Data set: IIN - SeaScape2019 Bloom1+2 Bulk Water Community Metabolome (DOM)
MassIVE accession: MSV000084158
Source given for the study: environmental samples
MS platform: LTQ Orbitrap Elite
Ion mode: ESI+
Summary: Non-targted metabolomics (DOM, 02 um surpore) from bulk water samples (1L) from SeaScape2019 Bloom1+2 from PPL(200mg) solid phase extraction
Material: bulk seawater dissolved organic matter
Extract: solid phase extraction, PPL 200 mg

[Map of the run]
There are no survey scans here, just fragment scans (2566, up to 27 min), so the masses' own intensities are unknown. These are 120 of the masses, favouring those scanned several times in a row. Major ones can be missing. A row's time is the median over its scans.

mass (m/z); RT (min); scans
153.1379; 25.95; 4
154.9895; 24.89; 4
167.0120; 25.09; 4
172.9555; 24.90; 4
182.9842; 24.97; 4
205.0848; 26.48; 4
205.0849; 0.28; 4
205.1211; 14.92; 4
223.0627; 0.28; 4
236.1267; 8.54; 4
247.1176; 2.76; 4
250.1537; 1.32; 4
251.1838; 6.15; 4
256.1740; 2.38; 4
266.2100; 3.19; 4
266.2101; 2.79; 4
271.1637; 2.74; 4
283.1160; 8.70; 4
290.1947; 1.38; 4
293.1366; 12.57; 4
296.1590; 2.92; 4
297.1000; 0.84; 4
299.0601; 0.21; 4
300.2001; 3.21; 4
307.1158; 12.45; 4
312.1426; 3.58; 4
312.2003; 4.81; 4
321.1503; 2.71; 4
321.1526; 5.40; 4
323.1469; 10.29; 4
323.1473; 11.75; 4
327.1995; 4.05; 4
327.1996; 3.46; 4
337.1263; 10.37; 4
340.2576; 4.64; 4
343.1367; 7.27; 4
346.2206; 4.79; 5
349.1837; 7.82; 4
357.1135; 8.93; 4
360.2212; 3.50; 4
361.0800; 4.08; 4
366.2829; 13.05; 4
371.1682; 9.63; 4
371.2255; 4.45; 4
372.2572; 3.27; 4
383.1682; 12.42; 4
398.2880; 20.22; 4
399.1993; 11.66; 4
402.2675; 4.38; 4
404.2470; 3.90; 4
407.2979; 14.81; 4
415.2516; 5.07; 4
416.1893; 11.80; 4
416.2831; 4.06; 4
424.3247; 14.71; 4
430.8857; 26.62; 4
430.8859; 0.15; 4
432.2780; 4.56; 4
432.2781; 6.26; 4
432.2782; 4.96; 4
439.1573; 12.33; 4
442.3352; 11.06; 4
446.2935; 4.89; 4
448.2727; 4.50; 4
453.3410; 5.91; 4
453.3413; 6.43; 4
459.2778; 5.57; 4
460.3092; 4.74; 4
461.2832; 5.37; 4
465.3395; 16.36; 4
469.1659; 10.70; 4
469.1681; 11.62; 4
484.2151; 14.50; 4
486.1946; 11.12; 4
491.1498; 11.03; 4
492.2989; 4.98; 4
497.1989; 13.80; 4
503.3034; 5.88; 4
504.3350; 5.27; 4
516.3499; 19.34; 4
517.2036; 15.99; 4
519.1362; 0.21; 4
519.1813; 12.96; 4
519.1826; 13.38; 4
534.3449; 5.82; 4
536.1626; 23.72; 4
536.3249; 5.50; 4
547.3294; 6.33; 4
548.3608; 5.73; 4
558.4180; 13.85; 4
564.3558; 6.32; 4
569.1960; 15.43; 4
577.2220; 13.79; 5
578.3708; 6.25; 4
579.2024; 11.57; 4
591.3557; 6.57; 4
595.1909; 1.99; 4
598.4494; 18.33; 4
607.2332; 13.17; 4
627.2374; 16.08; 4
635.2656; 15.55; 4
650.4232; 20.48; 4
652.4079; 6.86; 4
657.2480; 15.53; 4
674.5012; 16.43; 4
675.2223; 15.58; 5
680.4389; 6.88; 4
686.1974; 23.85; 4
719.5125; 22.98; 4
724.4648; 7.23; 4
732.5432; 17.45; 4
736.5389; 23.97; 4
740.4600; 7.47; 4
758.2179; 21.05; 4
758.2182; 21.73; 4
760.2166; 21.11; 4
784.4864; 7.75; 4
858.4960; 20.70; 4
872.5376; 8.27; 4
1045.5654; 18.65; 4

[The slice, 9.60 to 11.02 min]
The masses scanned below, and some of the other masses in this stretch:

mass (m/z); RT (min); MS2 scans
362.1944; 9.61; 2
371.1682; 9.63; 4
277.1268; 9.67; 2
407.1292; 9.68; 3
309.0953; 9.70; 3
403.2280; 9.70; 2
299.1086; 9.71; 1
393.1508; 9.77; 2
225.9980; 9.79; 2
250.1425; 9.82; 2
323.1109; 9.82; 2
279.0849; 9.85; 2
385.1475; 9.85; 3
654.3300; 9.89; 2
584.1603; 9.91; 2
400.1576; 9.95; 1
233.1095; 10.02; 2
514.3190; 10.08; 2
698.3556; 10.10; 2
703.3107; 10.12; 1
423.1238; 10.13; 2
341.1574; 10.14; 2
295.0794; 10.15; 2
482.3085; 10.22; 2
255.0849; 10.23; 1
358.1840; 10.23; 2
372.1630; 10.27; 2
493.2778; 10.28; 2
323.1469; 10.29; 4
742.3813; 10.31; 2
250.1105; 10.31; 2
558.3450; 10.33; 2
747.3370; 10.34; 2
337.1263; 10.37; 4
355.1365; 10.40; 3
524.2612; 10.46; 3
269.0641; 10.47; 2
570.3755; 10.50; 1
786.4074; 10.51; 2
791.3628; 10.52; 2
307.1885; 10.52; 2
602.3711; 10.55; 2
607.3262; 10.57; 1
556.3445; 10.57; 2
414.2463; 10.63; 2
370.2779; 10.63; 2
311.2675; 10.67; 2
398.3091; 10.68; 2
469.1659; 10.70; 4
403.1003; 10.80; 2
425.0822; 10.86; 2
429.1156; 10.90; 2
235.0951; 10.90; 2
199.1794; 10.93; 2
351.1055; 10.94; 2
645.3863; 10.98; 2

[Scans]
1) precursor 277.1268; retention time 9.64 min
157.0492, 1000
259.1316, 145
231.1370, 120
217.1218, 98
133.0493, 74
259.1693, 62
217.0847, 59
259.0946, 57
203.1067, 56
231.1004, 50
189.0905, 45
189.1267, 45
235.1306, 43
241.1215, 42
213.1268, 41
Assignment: Likely Triethyl citrate, CCOC(=O)CC(O)(CC(=O)OCC)C(=O)OCC or a close isomer (C12H20O7, [M+H]+). Confidence 0.78.
Ranked candidates for C12H20O7 [M+H]+:
- Triethyl citrate, CCOC(=O)CC(O)(CC(=O)OCC)C(=O)OCC (44%)
- diethyl 3-hydroxy-3-(2-methoxyacetyl)pentanedioate, CCOC(=O)CC(O)(CC(=O)OCC)C(=O)COC (3%)
- something else (53%)
Peak formulas, by exact mass:
- 133.0493 C5H9O4+ (C7H12O3 lost)
- 157.0492 C7H9O4+ (C5H12O3 lost)

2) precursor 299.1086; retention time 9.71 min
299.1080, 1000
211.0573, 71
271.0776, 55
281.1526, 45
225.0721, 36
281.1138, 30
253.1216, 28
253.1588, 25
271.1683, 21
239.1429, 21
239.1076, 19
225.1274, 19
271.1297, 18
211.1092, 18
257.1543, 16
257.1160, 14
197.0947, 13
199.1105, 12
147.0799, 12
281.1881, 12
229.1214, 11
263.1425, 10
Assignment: Appears at about the same time as scan 1, and the two masses fit one molecule, C12H20O7, as [M+H]+ there and [M+Na]+ here. [M+Na]+ of C12H20O7; best candidate, uncertain: Triethyl citrate, CCOC(=O)CC(O)(CC(=O)OCC)C(=O)OCC.

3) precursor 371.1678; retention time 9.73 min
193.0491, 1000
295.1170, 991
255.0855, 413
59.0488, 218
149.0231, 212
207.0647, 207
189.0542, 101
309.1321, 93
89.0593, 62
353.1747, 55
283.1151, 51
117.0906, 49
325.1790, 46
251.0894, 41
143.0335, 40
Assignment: Likely formula C18H26O8 ([M+H]+, ion C18H27O8+). Confidence 0.95.
Peak formulas, by exact mass:
- 59.0488 C3H7O+
- 89.0593 C4H9O2+
- 117.0906 C6H13O2+
- 143.0335 C6H7O4+
- 149.0231 C8H5O3+
- 189.0542 C11H9O3+
- 193.0491 C10H9O4+ (C8H18O4 lost)
- 207.0647 C11H11O4+ (C7H16O4 lost)
- 255.0855 C12H15O6+ (C6H12O2 lost)
- 295.1170 C15H19O6+ (C3H8O2 lost)
- 309.1321 C16H21O6+ (C2H6O2 lost)

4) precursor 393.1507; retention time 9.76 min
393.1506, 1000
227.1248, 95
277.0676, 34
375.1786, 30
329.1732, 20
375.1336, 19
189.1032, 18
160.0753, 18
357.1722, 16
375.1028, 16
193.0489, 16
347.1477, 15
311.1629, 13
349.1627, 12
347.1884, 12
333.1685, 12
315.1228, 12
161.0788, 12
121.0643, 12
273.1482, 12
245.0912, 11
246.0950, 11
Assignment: Ion formula C18H26NaO8+; adduct and structure open. Another ion of the same compound would help confirm this.

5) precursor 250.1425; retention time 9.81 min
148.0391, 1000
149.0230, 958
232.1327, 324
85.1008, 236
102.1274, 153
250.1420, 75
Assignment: Ion formula C14H20NO3+; adduct and structure open. Confidence 1.00. Class: Benzene and substituted derivatives.
Peak formulas, by exact mass:
- 85.1008 C6H13+ (C8H7NO3 lost)
- 102.1274 C6H16N+ (C8H4O3 lost)
- 148.0391 C8H6NO2+ (C6H14O lost)
- 149.0230 C8H5O3+ (C6H15N lost)
- 232.1327 C14H18NO2+ (H2O lost)
- 250.1420 precursor

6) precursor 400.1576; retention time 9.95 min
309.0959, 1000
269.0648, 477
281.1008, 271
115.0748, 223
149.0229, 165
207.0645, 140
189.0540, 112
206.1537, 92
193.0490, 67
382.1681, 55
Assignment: Likely formula C18H22O9 ([M+NH4]+, ion C18H26NO9+). Confidence 0.95.
Peak formulas, by exact mass:
- 115.0748 C6H11O2+
- 149.0229 C8H5O3+
- 189.0540 C11H9O3+
- 193.0490 C10H9O4+
- 206.1537 C13H20NO+ (C5H6O8 lost)
- 207.0645 C11H11O4+ (C7H15NO5 lost)
- 269.0648 C12H13O7+ (C6H13NO2 lost)
- 281.1008 C14H17O6+ (C4H9NO3 lost)
- 309.0959 C15H17O7+ (C3H9NO2 lost)

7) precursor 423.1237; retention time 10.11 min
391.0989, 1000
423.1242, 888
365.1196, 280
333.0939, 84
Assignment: Likely formula C18H24O10 ([M+Na]+, ion C18H24NaO10+). Confidence 0.84. Class: Benzene and substituted derivatives.
Ranked candidates for C18H24O10 [M+Na]+:
- COC(=O)C1=C(O)C(C(=O)OC)C2(O)C(C(=O)OC)C(C)CC1C2C(=O)OC (25%)
- something else (75%)
Peak formulas, by exact mass:
- 333.0939 C15H18NaO7+ (C3H6O3 lost)
- 365.1196 C16H22NaO8+ (C2H2O2 lost)
- 391.0989 C17H20NaO9+ (CH4O lost)
- 423.1242 precursor

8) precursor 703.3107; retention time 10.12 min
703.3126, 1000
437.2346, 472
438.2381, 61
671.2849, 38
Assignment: Likely formula C31H52O16 ([M+Na]+, ion C31H52NaO16+). Confidence 0.83. Class: Benzene and substituted derivatives. Another ion of the same compound would help confirm this.
Peak formulas, by exact mass:
- 437.2346 C18H38NaO10+
- 671.2849 C30H48NaO15+ (CH4O lost)
- 703.3126 precursor

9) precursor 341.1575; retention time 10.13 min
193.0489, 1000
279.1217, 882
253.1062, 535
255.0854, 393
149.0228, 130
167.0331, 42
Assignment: Ion formula C17H25O7+; adduct and structure open. Confidence 0.98. Class: Benzene and substituted derivatives.
Peak formulas, by exact mass:
- 149.0228 C8H5O3+ (C9H20O4 lost)
- 167.0331 C8H7O4+ (C9H18O3 lost)
- 193.0489 C10H9O4+ (C7H16O3 lost)
- 253.1062 C13H17O5+ (C4H8O2 lost)
- 255.0854 C12H15O6+ (C5H10O lost)
- 279.1217 C15H19O5+ (C2H6O2 lost)

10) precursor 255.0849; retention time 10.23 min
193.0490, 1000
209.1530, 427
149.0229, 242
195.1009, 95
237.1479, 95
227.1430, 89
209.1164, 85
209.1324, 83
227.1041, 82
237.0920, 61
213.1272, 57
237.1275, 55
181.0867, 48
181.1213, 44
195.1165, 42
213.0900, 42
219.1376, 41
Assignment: Likely formula C12H14O6 ([M+H]+, ion C12H15O6+). Confidence 0.96. Class: Benzene and substituted derivatives.
Ranked candidates for C12H14O6 [M+H]+:
- Bis(2-Hydroxyethyl) terephthalate, O=C(OCCO)c1ccc(C(=O)OCCO)cc1 (13%)
- bis(2-hydroxyethyl) benzene-1,2-dicarboxylate, O=C(OCCO)c1ccccc1C(=O)OCCO (13%)
- something else (74%)
Peak formulas, by exact mass:
- 149.0229 C8H5O3+ (C4H10O3 lost)
- 193.0490 C10H9O4+ (C2H6O2 lost)

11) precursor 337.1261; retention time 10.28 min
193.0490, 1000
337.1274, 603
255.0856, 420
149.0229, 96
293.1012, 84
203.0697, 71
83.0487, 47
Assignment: Ion formula probably C17H21O7+. Confidence 0.71.
Peak formulas, by exact mass:
- 83.0487 C5H7O+
- 149.0229 C8H5O3+ (C9H16O4 lost)
- 193.0490 C10H9O4+ (C7H12O3 lost)
- 203.0697 C12H11O3+ (C5H10O4 lost)
- 255.0856 C12H15O6+ (C5H6O lost)
- 293.1012 C15H17O6+ (C2H4O lost)
- 337.1274 precursor

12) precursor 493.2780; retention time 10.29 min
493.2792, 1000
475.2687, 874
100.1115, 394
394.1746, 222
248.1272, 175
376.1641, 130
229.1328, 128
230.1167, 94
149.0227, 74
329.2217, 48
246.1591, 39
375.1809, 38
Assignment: Likely formula C28H36N4O4 ([M+H]+, ion C28H37N4O4+). Confidence 0.94. Class: Benzene and substituted derivatives.
Ranked candidates for C28H36N4O4 [M+H]+:
- O=C1NCCCCCCNC(=O)c2cccc(c2)C(=O)NCCCCCCNC(=O)c2cccc1c2 (22%)
- O=C1NCCCCCCNC(=O)c2ccc(cc2)C(=O)NCCCCCCNC(=O)c2ccc1cc2 (6%)
- something else (72%)
Peak formulas, by exact mass:
- 100.1115 C6H14N+
- 149.0227 C8H5O3+
- 229.1328 C14H17N2O+
- 230.1167 C14H16NO2+
- 246.1591 C14H20N3O+
- 248.1272 C14H18NO3+
- 329.2217 C20H29N2O2+ (C8H8N2O2 lost)
- 375.1809 C22H23N4O2+ (C6H14O2 lost)
- 376.1641 C22H22N3O3+ (C6H15NO lost)
- 394.1746 C22H24N3O4+ (C6H13N lost)
- 475.2687 C28H35N4O3+ (H2O lost)
- 493.2792 precursor

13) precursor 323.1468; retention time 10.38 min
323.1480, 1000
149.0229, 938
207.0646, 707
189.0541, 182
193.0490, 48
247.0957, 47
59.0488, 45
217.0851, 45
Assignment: Ion formula C17H23O6+; adduct and structure open. Confidence 0.92. Class: Benzene and substituted derivatives.
Peak formulas, by exact mass:
- 59.0488 C3H7O+
- 149.0229 C8H5O3+ (C9H18O3 lost)
- 189.0541 C11H9O3+ (C6H14O3 lost)
- 193.0490 C10H9O4+ (C7H14O2 lost)
- 207.0646 C11H11O4+ (C6H12O2 lost)
- 217.0851 C13H13O3+ (C4H10O3 lost)
- 247.0957 C14H15O4+ (C3H8O2 lost)
- 323.1480 precursor

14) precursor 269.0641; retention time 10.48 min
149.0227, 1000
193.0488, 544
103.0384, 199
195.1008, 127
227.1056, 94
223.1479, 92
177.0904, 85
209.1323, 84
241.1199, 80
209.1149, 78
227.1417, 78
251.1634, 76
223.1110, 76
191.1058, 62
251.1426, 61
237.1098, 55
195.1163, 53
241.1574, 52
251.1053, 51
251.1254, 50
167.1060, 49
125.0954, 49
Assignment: Likely formula C12H12O7 ([M+H]+, ion C12H13O7+). Confidence 0.92.
Peak formulas, by exact mass:
- 103.0384 C4H7O3+ (C8H6O4 lost)
- 149.0227 C8H5O3+ (C4H8O4 lost)
- 193.0488 C10H9O4+ (C2H4O3 lost)

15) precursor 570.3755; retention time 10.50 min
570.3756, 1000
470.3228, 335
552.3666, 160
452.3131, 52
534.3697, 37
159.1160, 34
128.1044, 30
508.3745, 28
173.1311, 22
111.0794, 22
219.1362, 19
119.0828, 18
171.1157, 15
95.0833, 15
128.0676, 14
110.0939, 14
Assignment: Ion formula C34H52NO6+; adduct and structure open.

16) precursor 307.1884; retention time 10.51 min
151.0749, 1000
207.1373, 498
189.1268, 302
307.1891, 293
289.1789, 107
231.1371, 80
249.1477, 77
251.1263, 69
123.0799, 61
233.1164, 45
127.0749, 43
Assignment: Ion formula C18H27O4+; adduct and structure open. Confidence 1.00.
Peak formulas, by exact mass:
- 123.0799 C8H11O+ (C10H16O3 lost)
- 127.0749 C7H11O2+ (C11H16O2 lost)
- 151.0749 C9H11O2+ (C9H16O2 lost)
- 189.1268 C13H17O+ (C5H10O3 lost)
- 207.1373 C13H19O2+ (C5H8O2 lost)
- 231.1371 C15H19O2+ (C3H8O2 lost)
- 233.1164 C14H17O3+ (C4H10O lost)
- 249.1477 C15H21O3+ (C3H6O lost)
- 251.1263 C14H19O4+ (C4H8 lost)
- 289.1789 C18H25O3+ (H2O lost)
- 307.1891 precursor

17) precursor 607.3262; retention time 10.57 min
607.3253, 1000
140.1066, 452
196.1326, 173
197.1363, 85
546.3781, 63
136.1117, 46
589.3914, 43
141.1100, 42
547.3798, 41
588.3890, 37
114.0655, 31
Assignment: Ion formula C27H52NaO13+; adduct and structure open. Another ion of the same compound would help confirm this.

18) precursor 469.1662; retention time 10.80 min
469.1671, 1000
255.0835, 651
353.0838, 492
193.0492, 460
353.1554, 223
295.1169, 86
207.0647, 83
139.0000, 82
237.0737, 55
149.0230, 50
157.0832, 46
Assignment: Likely formula C20H30O11 ([M+Na]+, ion C20H30NaO11+). Confidence 0.94. Class: Carboxylic acids and derivatives.
Peak formulas, by exact mass:
- 139.0000 C4H4NaO4+
- 149.0230 C8H5O3+
- 157.0832 C6H14NaO3+
- 193.0492 C10H9O4+
- 207.0647 C11H11O4+
- 255.0835 C10H16NaO6+
- 295.1169 C15H19O6+ (C5H11NaO5 lost)
- 353.0838 C14H18NaO9+ (C6H12O2 lost)
- 353.1554 C16H26NaO7+ (C4H4O4 lost)
- 469.1671 precursor

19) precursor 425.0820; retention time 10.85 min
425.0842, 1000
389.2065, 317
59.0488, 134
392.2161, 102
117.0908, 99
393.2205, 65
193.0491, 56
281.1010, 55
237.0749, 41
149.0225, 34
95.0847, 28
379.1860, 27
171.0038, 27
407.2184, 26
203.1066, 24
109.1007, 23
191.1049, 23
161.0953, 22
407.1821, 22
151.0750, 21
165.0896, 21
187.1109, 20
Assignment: Ion formula probably C20H18NaO9+. Another ion of the same compound would help confirm this.

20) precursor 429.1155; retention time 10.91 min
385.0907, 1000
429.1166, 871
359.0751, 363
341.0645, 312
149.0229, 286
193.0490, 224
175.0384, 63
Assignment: Ion formula C22H21O9+; adduct and structure open. Confidence 0.99. Class: Carboxylic acids and derivatives.
Peak formulas, by exact mass:
- 149.0229 C8H5O3+
- 175.0384 C10H7O3+
- 193.0490 C10H9O4+
- 341.0645 C18H13O7+ (C4H8O2 lost)
- 359.0751 C18H15O8+ (C4H6O lost)
- 385.0907 C20H17O8+ (C2H4O lost)
- 429.1166 precursor

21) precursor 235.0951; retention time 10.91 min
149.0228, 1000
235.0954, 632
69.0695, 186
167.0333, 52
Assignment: Ion formula C13H15O4+; adduct and structure open. Confidence 0.99.
Peak formulas, by exact mass:
- 69.0695 C5H9+ (C8H6O4 lost)
- 149.0228 C8H5O3+ (C5H10O lost)
- 167.0333 C8H7O4+ (C5H8 lost)
- 235.0954 precursor

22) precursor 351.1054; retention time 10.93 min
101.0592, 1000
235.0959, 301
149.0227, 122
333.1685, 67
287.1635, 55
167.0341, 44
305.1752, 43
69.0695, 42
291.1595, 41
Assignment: Ion formula probably C17H19O8+. Confidence 0.61.
Peak formulas, by exact mass:
- 69.0695 C5H9+
- 101.0592 C5H9O2+
- 149.0227 C8H5O3+
- 167.0341 C8H7O4+ (C9H12O4 lost)
- 235.0959 C13H15O4+ (C4H4O4 lost)

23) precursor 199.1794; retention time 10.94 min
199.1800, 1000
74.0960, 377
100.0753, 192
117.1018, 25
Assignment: Likely formula C11H22N2O ([M+H]+, ion C11H23N2O+). Confidence 0.95. Class: Organic carbonic acids and derivatives.
Ranked candidates for C11H22N2O [M+H]+:
- 3-cyclohexyl-1,1-diethylurea, CCN(CC)C(=O)NC1CCCCC1 (20%)
- something else (80%)
Peak formulas, by exact mass:
- 74.0960 C4H12N+ (C7H11NO lost)
- 100.0753 C5H10NO+ (C6H13N lost)
- 117.1018 C5H13N2O+ (C6H10 lost)
- 199.1800 precursor

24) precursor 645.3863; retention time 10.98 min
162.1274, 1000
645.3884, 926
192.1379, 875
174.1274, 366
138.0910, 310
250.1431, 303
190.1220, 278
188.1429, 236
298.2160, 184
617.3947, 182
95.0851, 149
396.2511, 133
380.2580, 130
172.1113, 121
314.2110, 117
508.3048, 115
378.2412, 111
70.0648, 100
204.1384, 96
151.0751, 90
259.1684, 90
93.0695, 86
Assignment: Formula candidates: C39H53N2O6+ 0.79. Top candidate: [M+H]+ of C39H52N2O6. If C39H53N2O6+: fragments: 508.3048 C31H42NO5+, 396.2511 C25H34NO3+, 380.2580 C25H34NO2+, 378.2412 C25H32NO2+, 314.2110 C20H28NO2+, 298.2160 C20H28NO+, 259.1684 C17H23O2+, 250.1431 C14H20NO3+, 204.1384 C13H18NO+, 192.1379 C12H18NO+, 190.1220 C12H16NO+, 188.1429 C13H18N+, 174.1274 C12H16N+, 172.1113 C12H14N+, 162.1274 C11H16N+, 151.0751 C9H11O2+, 138.0910 C8H12NO+, 95.0851 C7H11+, 93.0695 C7H9+, 70.0648 C4H8N+.

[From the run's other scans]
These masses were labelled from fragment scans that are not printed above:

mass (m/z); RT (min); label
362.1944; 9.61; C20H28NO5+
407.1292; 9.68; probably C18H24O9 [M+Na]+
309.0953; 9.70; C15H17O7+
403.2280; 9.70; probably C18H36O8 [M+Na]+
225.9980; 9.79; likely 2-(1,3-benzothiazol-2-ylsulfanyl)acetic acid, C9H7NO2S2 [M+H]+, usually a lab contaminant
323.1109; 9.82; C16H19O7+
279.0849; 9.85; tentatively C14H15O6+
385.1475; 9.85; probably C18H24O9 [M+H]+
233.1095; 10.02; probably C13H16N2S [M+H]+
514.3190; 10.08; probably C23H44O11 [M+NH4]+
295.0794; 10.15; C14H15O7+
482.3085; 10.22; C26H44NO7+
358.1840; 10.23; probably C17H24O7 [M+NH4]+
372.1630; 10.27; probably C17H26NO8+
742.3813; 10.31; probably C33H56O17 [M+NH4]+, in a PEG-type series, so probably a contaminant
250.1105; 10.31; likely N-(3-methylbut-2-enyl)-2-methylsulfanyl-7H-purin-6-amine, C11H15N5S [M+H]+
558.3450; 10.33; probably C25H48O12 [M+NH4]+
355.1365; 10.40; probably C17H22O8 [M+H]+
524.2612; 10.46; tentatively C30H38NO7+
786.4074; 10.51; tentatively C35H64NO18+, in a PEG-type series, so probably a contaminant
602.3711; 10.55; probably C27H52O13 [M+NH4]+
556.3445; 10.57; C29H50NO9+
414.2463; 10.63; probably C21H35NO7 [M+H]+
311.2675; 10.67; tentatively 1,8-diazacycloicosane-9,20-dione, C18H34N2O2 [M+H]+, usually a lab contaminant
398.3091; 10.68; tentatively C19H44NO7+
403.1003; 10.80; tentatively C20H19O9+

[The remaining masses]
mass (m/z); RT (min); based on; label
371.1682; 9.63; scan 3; probably C18H26O8 [M+H]+
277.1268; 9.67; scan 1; likely Triethyl citrate or an isomer, C12H20O7 [M+H]+, usually a lab contaminant
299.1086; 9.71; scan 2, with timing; probably [M+Na]+ of the molecule that gives 277.1268 (likely Triethyl citrate or an isomer), usually a lab contaminant
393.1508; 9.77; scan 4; probably C18H26NaO8+
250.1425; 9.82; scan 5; C14H20NO3+
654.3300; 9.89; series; likely an ethoxylated polymer, one of a series 44.026 Da apart in neutral mass
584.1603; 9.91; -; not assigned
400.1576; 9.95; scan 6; probably C18H22O9 [M+NH4]+
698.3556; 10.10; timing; probably [M+NH4]+ of the molecule that gives 703.3107 (C31H52O16)
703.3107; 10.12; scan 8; probably C31H52O16 [M+Na]+
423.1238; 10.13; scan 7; probably C18H24O10 [M+Na]+
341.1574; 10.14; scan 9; C17H25O7+
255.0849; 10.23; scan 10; probably C12H14O6 [M+H]+
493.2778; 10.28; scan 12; probably C28H36N4O4 [M+H]+
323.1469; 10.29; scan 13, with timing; probably [M+H-H2O]+ of the molecule that gives 358.1840 (C17H24O7)
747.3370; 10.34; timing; probably [M+Na]+ of the molecule that gives 742.3813 (C33H56O17), in a PEG-type series, so probably a contaminant
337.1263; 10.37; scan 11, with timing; probably [M+H-H2O]+ of the molecule that gives 355.1365 (C17H22O8)
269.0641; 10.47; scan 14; probably C12H12O7 [M+H]+
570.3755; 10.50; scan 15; probably C34H52NO6+
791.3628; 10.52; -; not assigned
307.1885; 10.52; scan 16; C18H27O4+
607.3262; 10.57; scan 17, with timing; probably [M+Na]+ of the molecule that gives 602.3711 (C27H52O13)
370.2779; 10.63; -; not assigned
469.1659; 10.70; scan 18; probably C20H30O11 [M+Na]+
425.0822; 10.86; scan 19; tentatively C20H18NaO9+
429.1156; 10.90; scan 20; C22H21O9+
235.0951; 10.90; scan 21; C13H15O4+
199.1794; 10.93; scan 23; probably C11H22N2O [M+H]+
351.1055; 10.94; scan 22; tentatively C17H19O8+
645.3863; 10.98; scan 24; not assigned

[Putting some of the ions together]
- At 9.67 min, 2 masses probably come from one molecule, likely Triethyl citrate or an isomer (C12H20O7), usually a lab contaminant: 277.1268 [M+H]+ and 299.1086 [M+Na]+.
- At 10.12 min, 2 masses probably come from one molecule, C31H52O16: 703.3107 [M+Na]+ and 698.3556 [M+NH4]+.
- At 10.23 min, 2 masses probably come from one molecule, C17H24O7: 358.1840 [M+NH4]+ and 323.1469 [M+H-H2O]+.
- At 10.31 min, 2 masses probably come from one molecule, C33H56O17, in a PEG-type series, so probably a contaminant: 742.3813 [M+NH4]+ and 747.3370 [M+Na]+.
- At 10.40 min, 2 masses probably come from one molecule, C17H22O8: 355.1365 [M+H]+ and 337.1263 [M+H-H2O]+.
- At 10.55 min, 2 masses probably come from one molecule, C27H52O13: 602.3711 [M+NH4]+ and 607.3262 [M+Na]+.